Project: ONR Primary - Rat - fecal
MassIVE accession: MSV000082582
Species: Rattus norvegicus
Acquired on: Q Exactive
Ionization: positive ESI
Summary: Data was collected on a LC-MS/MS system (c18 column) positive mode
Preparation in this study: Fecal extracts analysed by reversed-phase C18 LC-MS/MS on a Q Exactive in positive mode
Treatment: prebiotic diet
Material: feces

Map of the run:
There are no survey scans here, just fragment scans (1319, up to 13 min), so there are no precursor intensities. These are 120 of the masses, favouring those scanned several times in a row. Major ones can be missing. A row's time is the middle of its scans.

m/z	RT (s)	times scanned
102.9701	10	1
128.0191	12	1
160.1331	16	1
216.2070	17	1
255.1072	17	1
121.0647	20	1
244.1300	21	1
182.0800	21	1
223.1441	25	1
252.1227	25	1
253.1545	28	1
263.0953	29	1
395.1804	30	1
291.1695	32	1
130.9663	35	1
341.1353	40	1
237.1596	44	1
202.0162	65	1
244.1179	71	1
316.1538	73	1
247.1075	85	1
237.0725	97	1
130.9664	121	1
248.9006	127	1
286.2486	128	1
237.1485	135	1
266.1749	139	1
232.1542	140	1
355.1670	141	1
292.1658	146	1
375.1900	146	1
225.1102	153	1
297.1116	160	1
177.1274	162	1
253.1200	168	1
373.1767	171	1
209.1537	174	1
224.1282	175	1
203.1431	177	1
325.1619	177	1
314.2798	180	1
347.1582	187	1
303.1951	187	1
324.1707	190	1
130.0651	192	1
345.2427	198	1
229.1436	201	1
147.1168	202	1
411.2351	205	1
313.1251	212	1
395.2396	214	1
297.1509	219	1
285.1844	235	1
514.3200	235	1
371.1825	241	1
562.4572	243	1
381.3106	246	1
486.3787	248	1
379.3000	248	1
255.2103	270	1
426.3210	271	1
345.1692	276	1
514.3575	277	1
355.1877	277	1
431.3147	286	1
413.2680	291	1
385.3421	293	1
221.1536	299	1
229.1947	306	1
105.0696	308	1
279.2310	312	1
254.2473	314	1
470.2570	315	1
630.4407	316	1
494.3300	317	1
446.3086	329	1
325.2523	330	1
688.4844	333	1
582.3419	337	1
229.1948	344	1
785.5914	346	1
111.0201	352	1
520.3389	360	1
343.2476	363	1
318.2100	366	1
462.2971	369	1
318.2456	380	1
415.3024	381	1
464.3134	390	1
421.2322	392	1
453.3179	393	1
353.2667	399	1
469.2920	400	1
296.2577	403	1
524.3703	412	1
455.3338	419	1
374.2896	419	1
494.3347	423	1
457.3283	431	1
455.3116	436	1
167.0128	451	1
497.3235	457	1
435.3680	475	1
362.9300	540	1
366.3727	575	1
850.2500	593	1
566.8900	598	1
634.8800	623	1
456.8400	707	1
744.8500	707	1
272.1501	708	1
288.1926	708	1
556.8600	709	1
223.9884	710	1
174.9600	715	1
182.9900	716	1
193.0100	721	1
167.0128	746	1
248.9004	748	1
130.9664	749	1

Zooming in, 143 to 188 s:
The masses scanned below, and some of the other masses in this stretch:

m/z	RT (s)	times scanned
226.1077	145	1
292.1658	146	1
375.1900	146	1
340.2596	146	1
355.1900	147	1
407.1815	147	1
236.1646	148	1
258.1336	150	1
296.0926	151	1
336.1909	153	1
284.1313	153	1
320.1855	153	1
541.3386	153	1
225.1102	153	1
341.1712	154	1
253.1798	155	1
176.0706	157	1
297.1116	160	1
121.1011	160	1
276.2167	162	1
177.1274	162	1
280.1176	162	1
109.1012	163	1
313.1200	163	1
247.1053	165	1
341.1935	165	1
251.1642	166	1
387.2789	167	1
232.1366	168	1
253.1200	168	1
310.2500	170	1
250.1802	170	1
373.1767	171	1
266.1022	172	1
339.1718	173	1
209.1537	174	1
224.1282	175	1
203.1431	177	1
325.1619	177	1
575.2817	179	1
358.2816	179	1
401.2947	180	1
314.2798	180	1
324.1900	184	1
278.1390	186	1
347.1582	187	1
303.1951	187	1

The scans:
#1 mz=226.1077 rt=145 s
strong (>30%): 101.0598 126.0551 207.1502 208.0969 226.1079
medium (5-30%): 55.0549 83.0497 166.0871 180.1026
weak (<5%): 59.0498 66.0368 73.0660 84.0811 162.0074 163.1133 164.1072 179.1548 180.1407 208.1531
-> Likely formula C11H15NO4 ([M+H]+, ion C11H16NO4+). Estimated probability 0.90.
Peak assignments: m/z 226.1079 precursor; m/z 208.0969 C11H14NO3+ (loss of H2O); m/z 180.1026 C10H14NO2+ (loss of CH2O2); m/z 166.0871 C9H12NO2+ (loss of C2H4O2); m/z 164.1072 C10H14NO+ (loss of CH2O3); m/z 126.0551 C6H8NO2+ (loss of C5H8O2); m/z 101.0598 C5H9O2+ (loss of C6H7NO2); m/z 84.0811 C5H10N+ (loss of C6H6O4); m/z 83.0497 C5H7O+ (loss of C6H9NO3); m/z 59.0498 C3H7O+ (loss of C8H9NO3); m/z 55.0549 C4H7+ (loss of C7H9NO4)
Chance of each structure for C11H15NO4 [M+H]+: 5-(3-hydroxy-2-methyl-4-oxo-1-pyridinyl)pentanoic acid, Cc1c(O)c(=O)ccn1CCCCC(=O)O, p=0.16; Cc1cc(O)cc(=O)n1CCCCC(=O)O (in silico), p=0.06; other, p=0.78

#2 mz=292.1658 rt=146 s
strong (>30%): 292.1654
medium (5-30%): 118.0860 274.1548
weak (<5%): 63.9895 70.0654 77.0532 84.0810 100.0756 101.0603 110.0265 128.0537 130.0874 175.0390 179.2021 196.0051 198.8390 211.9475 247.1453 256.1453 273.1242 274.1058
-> Formula candidates: C15H22N3O3+ 0.76. Top candidate: [M+H]+ of C15H21N3O3. Assuming C15H22N3O3+: fragments: 274.1548 C15H20N3O2+, 256.1453 C15H18N3O+, 247.1453 C14H19N2O2+, 175.0390 C10H7O3+, 118.0860 C5H12NO2+, 101.0603 C5H9O2+, 100.0756 C5H10NO+, 84.0810 C5H10N+, 70.0654 C4H8N+. Mass differences fit H2O to 274.1548, 2 H2O to 256.1453, CH3NO to 247.1453.

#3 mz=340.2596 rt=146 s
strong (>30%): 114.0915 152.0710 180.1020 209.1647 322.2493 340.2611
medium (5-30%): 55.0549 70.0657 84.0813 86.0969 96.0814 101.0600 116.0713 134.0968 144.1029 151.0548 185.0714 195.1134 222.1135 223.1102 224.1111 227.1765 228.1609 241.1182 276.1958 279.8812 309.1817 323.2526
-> Ion formula C18H34N3O3+; adduct and structure open. Estimated probability 0.92.
Peak assignments: m/z 340.2611 precursor; m/z 322.2493 C18H32N3O2+ (loss of H2O); m/z 276.1958 C17H26NO2+; m/z 227.1765 C12H23N2O2+ (loss of C6H11NO); m/z 209.1647 C12H21N2O+ (loss of C6H13NO2); m/z 195.1134 C10H15N2O2+ (loss of C8H19NO); m/z 180.1020 C10H14NO2+ (loss of C8H20N2O); m/z 152.0710 C8H10NO2+ (loss of C10H24N2O); m/z 151.0548 C12H7+; m/z 144.1029 C7H14NO2+ (loss of C11H20N2O); m/z 134.0968 C9H12N+; m/z 116.0713 C5H10NO2+; m/z 114.0915 C6H12NO+; m/z 101.0600 C5H9O2+; m/z 96.0814 C6H10N+; m/z 86.0969 C5H12N+; m/z 84.0813 C5H10N+; m/z 70.0657 C4H8N+; m/z 55.0549 C4H7+

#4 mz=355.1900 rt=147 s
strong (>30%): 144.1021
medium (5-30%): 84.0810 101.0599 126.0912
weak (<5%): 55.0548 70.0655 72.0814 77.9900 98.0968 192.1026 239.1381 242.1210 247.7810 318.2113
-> Formula candidates: C14H31N2O6S+ 0.11. Low-mass fragments fit 144.1021 C7H14NO2+, 126.0912 C7H12NO+, 101.0599 C5H9O2+, 84.0810 C5H10N+.

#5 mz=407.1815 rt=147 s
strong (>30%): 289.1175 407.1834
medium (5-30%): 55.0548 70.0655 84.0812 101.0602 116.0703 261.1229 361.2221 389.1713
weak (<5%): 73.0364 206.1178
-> Formula candidates: C20H27N2O7+ 0.58. Top candidate: [M+H]+ of C20H26N2O7. Assuming C20H27N2O7+: assigned ions: 389.1713 C20H25N2O6+, 289.1175 C15H17N2O4+, 261.1229 C14H17N2O3+, 206.1178 C12H16NO2+, 116.0703 C5H10NO2+, 101.0602 C5H9O2+, 84.0812 C5H10N+, 70.0655 C4H8N+, 55.0548 C4H7+. Mass differences fit H2O to 389.1713.

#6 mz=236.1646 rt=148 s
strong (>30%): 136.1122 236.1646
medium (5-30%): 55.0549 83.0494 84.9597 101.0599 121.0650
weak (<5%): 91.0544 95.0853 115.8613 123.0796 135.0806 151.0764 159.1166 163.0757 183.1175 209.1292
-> Ion formula C14H22NO2+; adduct and structure open. Estimated probability 1.00.
Peak assignments: m/z 236.1646 precursor; m/z 183.1175 C14H15+ (loss of 2 H2O + NH3); m/z 163.0757 C10H11O2+ (loss of C4H11N); m/z 159.1166 C12H15+ (loss of C2H7NO2); m/z 136.1122 C9H14N+ (loss of C5H8O2); m/z 121.0650 C8H9O+ (loss of C6H13NO); m/z 101.0599 C5H9O2+ (loss of C9H13N); m/z 91.0544 C7H7+ (loss of C7H15NO2); m/z 83.0494 C5H7O+ (loss of C9H15NO); m/z 55.0549 C4H7+ (loss of C10H15NO2)

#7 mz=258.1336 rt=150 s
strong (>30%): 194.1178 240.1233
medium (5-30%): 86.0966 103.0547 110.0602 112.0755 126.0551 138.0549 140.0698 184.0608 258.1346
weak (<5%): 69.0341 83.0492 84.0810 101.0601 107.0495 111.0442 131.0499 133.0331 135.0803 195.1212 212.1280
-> Ion formula probably C12H20NO5+. This ion alone may not settle the call. Estimated probability 0.85.
Peak assignments: m/z 258.1346 precursor; m/z 240.1233 C12H18NO4+ (loss of H2O); m/z 194.1178 C11H16NO2+ (loss of CH2O2 + H2O); m/z 184.0608 C8H10NO4+ (loss of C4H10O); m/z 140.0698 C7H10NO2+ (loss of C5H10O3); m/z 138.0549 C7H8NO2+ (loss of C5H12O3); m/z 131.0499 C9H7O+; m/z 126.0551 C6H8NO2+ (loss of C6H12O3); m/z 112.0755 C6H10NO+ (loss of C6H10O4); m/z 110.0602 C6H8NO+ (loss of C6H12O4); m/z 107.0495 C7H7O+ (loss of C5H13NO4); m/z 103.0547 C8H7+; m/z 86.0966 C5H12N+ (loss of C7H8O5); m/z 84.0810 C5H10N+ (loss of C7H10O5)

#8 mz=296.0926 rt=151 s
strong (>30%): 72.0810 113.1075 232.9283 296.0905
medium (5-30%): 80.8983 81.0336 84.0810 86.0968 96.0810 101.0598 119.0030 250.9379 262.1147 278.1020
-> Low-mass fragments fit 113.1075 C6H13N2+, 101.0598 C5H9O2+, 96.0810 C6H10N+, 86.0968 C5H12N+, 84.0810 C5H10N+, 81.0336 C5H5O+, 72.0810 C4H10N+.

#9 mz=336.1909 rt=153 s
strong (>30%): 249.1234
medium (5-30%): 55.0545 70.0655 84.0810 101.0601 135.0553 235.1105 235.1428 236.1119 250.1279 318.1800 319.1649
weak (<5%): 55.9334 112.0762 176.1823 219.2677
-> Ion formula C17H26N3O4+; adduct and structure open. Estimated probability 0.97.
Peak assignments: m/z 319.1649 C17H23N2O4+ (loss of NH3); m/z 318.1800 C17H24N3O3+ (loss of H2O); m/z 249.1234 C13H17N2O3+ (loss of C4H9NO); m/z 135.0553 C7H7N2O+; m/z 112.0762 C6H10NO+; m/z 101.0601 C5H9O2+; m/z 84.0810 C5H10N+; m/z 70.0655 C4H8N+; m/z 55.0545 C4H7+

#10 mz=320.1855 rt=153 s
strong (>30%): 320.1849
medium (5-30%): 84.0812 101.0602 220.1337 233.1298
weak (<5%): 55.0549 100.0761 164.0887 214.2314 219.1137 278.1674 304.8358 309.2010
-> Ion formula C18H26NO4+; adduct and structure open. Estimated probability 0.98.
Peak assignments: m/z 320.1849 precursor; m/z 220.1337 C13H18NO2+ (loss of C5H8O2); m/z 101.0602 C5H9O2+; m/z 100.0761 C5H10NO+; m/z 84.0812 C5H10N+; m/z 55.0549 C4H7+

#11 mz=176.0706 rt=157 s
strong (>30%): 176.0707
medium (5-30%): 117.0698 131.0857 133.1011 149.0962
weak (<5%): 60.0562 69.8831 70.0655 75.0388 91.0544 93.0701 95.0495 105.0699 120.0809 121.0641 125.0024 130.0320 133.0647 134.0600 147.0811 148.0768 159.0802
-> Ion formula probably C10H10NO2+.

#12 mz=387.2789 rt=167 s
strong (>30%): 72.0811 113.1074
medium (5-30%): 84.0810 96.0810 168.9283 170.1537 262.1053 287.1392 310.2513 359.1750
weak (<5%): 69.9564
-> Ion formula probably C27H35N2+. Estimated probability 0.69.
Peak assignments: m/z 113.1074 C6H13N2+; m/z 96.0810 C6H10N+; m/z 84.0810 C5H10N+; m/z 72.0811 C4H10N+
Chance of each structure for C27H34N2 [M+H]+: CN1CCCC2C(c3ccccc3)C(C3=NCCCC3)C(c3ccccc3)CC21, p=0.11; CN1CCN(CCCCC2CCc3c(ccc4c3ccc3ccccc34)C2)CC1, p=0.03; other, p=0.86

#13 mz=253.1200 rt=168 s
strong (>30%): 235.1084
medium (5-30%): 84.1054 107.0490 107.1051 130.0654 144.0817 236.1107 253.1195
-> Ion formula probably C12H22KO3+. This ion alone may not settle the call.

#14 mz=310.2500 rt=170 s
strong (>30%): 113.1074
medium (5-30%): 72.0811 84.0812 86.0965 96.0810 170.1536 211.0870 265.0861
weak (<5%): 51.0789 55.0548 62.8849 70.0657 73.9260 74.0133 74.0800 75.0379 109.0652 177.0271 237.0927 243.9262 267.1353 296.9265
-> Ion formula probably C17H32N3O2+. Estimated probability 0.73.
Peak assignments: m/z 170.1536 C10H20NO+ (loss of C7H12N2O); m/z 113.1074 C6H13N2+ (loss of C11H19NO2); m/z 96.0810 C6H10N+; m/z 86.0965 C5H12N+; m/z 84.0812 C5H10N+; m/z 72.0811 C4H10N+

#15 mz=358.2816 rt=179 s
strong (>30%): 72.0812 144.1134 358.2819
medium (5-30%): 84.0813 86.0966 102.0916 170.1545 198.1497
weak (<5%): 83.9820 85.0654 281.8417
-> Ion formula probably C17H36N5O3+. A better scan would help confirm this. Estimated probability 0.55.
Peak assignments: m/z 358.2819 precursor; m/z 198.1497 C11H20NO2+ (loss of C6H16N4O); m/z 170.1545 C10H20NO+ (loss of C7H16N4O2); m/z 144.1134 C6H14N3O+; m/z 102.0916 C5H12NO+; m/z 86.0966 C5H12N+; m/z 85.0654 C5H9O+; m/z 84.0813 C5H10N+; m/z 72.0812 C4H10N+

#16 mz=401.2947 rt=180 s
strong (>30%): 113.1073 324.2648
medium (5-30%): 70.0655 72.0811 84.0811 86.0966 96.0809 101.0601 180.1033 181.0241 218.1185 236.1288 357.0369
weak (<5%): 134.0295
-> Low-mass fragments fit 113.1073 C6H13N2+, 101.0601 C5H9O2+, 96.0809 C6H10N+, 86.0966 C5H12N+, 84.0811 C5H10N+, 72.0811 C4H10N+, 70.0655 C4H8N+.

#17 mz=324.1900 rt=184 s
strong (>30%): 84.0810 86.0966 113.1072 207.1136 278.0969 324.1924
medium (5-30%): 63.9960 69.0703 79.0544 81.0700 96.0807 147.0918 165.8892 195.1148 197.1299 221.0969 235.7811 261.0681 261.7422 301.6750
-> Low-mass fragments fit 147.0918 C9H11N2+, 113.1072 C6H13N2+, 96.0807 C6H10N+, 86.0966 C5H12N+, 84.0810 C5H10N+, 81.0700 C6H9+, 79.0544 C6H7+, 69.0703 C5H9+.

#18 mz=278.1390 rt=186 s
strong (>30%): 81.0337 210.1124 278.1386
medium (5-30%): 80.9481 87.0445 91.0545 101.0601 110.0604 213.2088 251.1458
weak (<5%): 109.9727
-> Formula candidates: C15H20NO4+ 0.62. Assuming C15H20NO4+: peaks explained: 210.1124 C11H16NO3+, 110.0604 C6H8NO+, 101.0601 C5H9O2+, 91.0545 C7H7+, 87.0445 C4H7O2+, 81.0337 C5H5O+.

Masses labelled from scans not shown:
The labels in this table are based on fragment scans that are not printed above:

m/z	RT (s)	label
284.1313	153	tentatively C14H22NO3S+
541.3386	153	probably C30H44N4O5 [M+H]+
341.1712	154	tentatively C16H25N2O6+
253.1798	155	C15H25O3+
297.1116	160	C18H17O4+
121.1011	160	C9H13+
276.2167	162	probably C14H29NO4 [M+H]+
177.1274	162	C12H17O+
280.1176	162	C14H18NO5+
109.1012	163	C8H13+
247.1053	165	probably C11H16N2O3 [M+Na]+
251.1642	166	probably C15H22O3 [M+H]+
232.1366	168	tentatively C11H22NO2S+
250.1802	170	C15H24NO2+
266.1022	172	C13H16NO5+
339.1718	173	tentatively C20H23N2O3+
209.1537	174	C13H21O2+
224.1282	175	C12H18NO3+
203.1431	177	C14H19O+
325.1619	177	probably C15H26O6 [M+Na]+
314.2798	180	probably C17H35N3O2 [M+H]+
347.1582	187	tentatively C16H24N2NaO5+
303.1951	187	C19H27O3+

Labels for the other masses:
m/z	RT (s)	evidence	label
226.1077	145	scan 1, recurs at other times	probably C11H15NO4 [M+H]+ (perhaps background, or a peak's tail)
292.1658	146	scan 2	no label
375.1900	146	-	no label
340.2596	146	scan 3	C18H34N3O3+
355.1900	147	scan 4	no label
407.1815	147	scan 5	no label
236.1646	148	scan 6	C14H22NO2+
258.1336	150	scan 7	tentatively C12H20NO5+
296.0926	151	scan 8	no label
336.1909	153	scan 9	C17H26N3O4+
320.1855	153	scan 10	C18H26NO4+
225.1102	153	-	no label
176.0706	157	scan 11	tentatively C10H10NO2+
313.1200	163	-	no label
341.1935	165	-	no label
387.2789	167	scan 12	tentatively C27H35N2+
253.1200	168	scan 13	tentatively C12H22KO3+
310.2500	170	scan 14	tentatively C17H32N3O2+
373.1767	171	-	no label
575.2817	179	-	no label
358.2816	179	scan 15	tentatively C17H36N5O3+
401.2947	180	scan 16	no label
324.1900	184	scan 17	no label
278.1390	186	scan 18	no label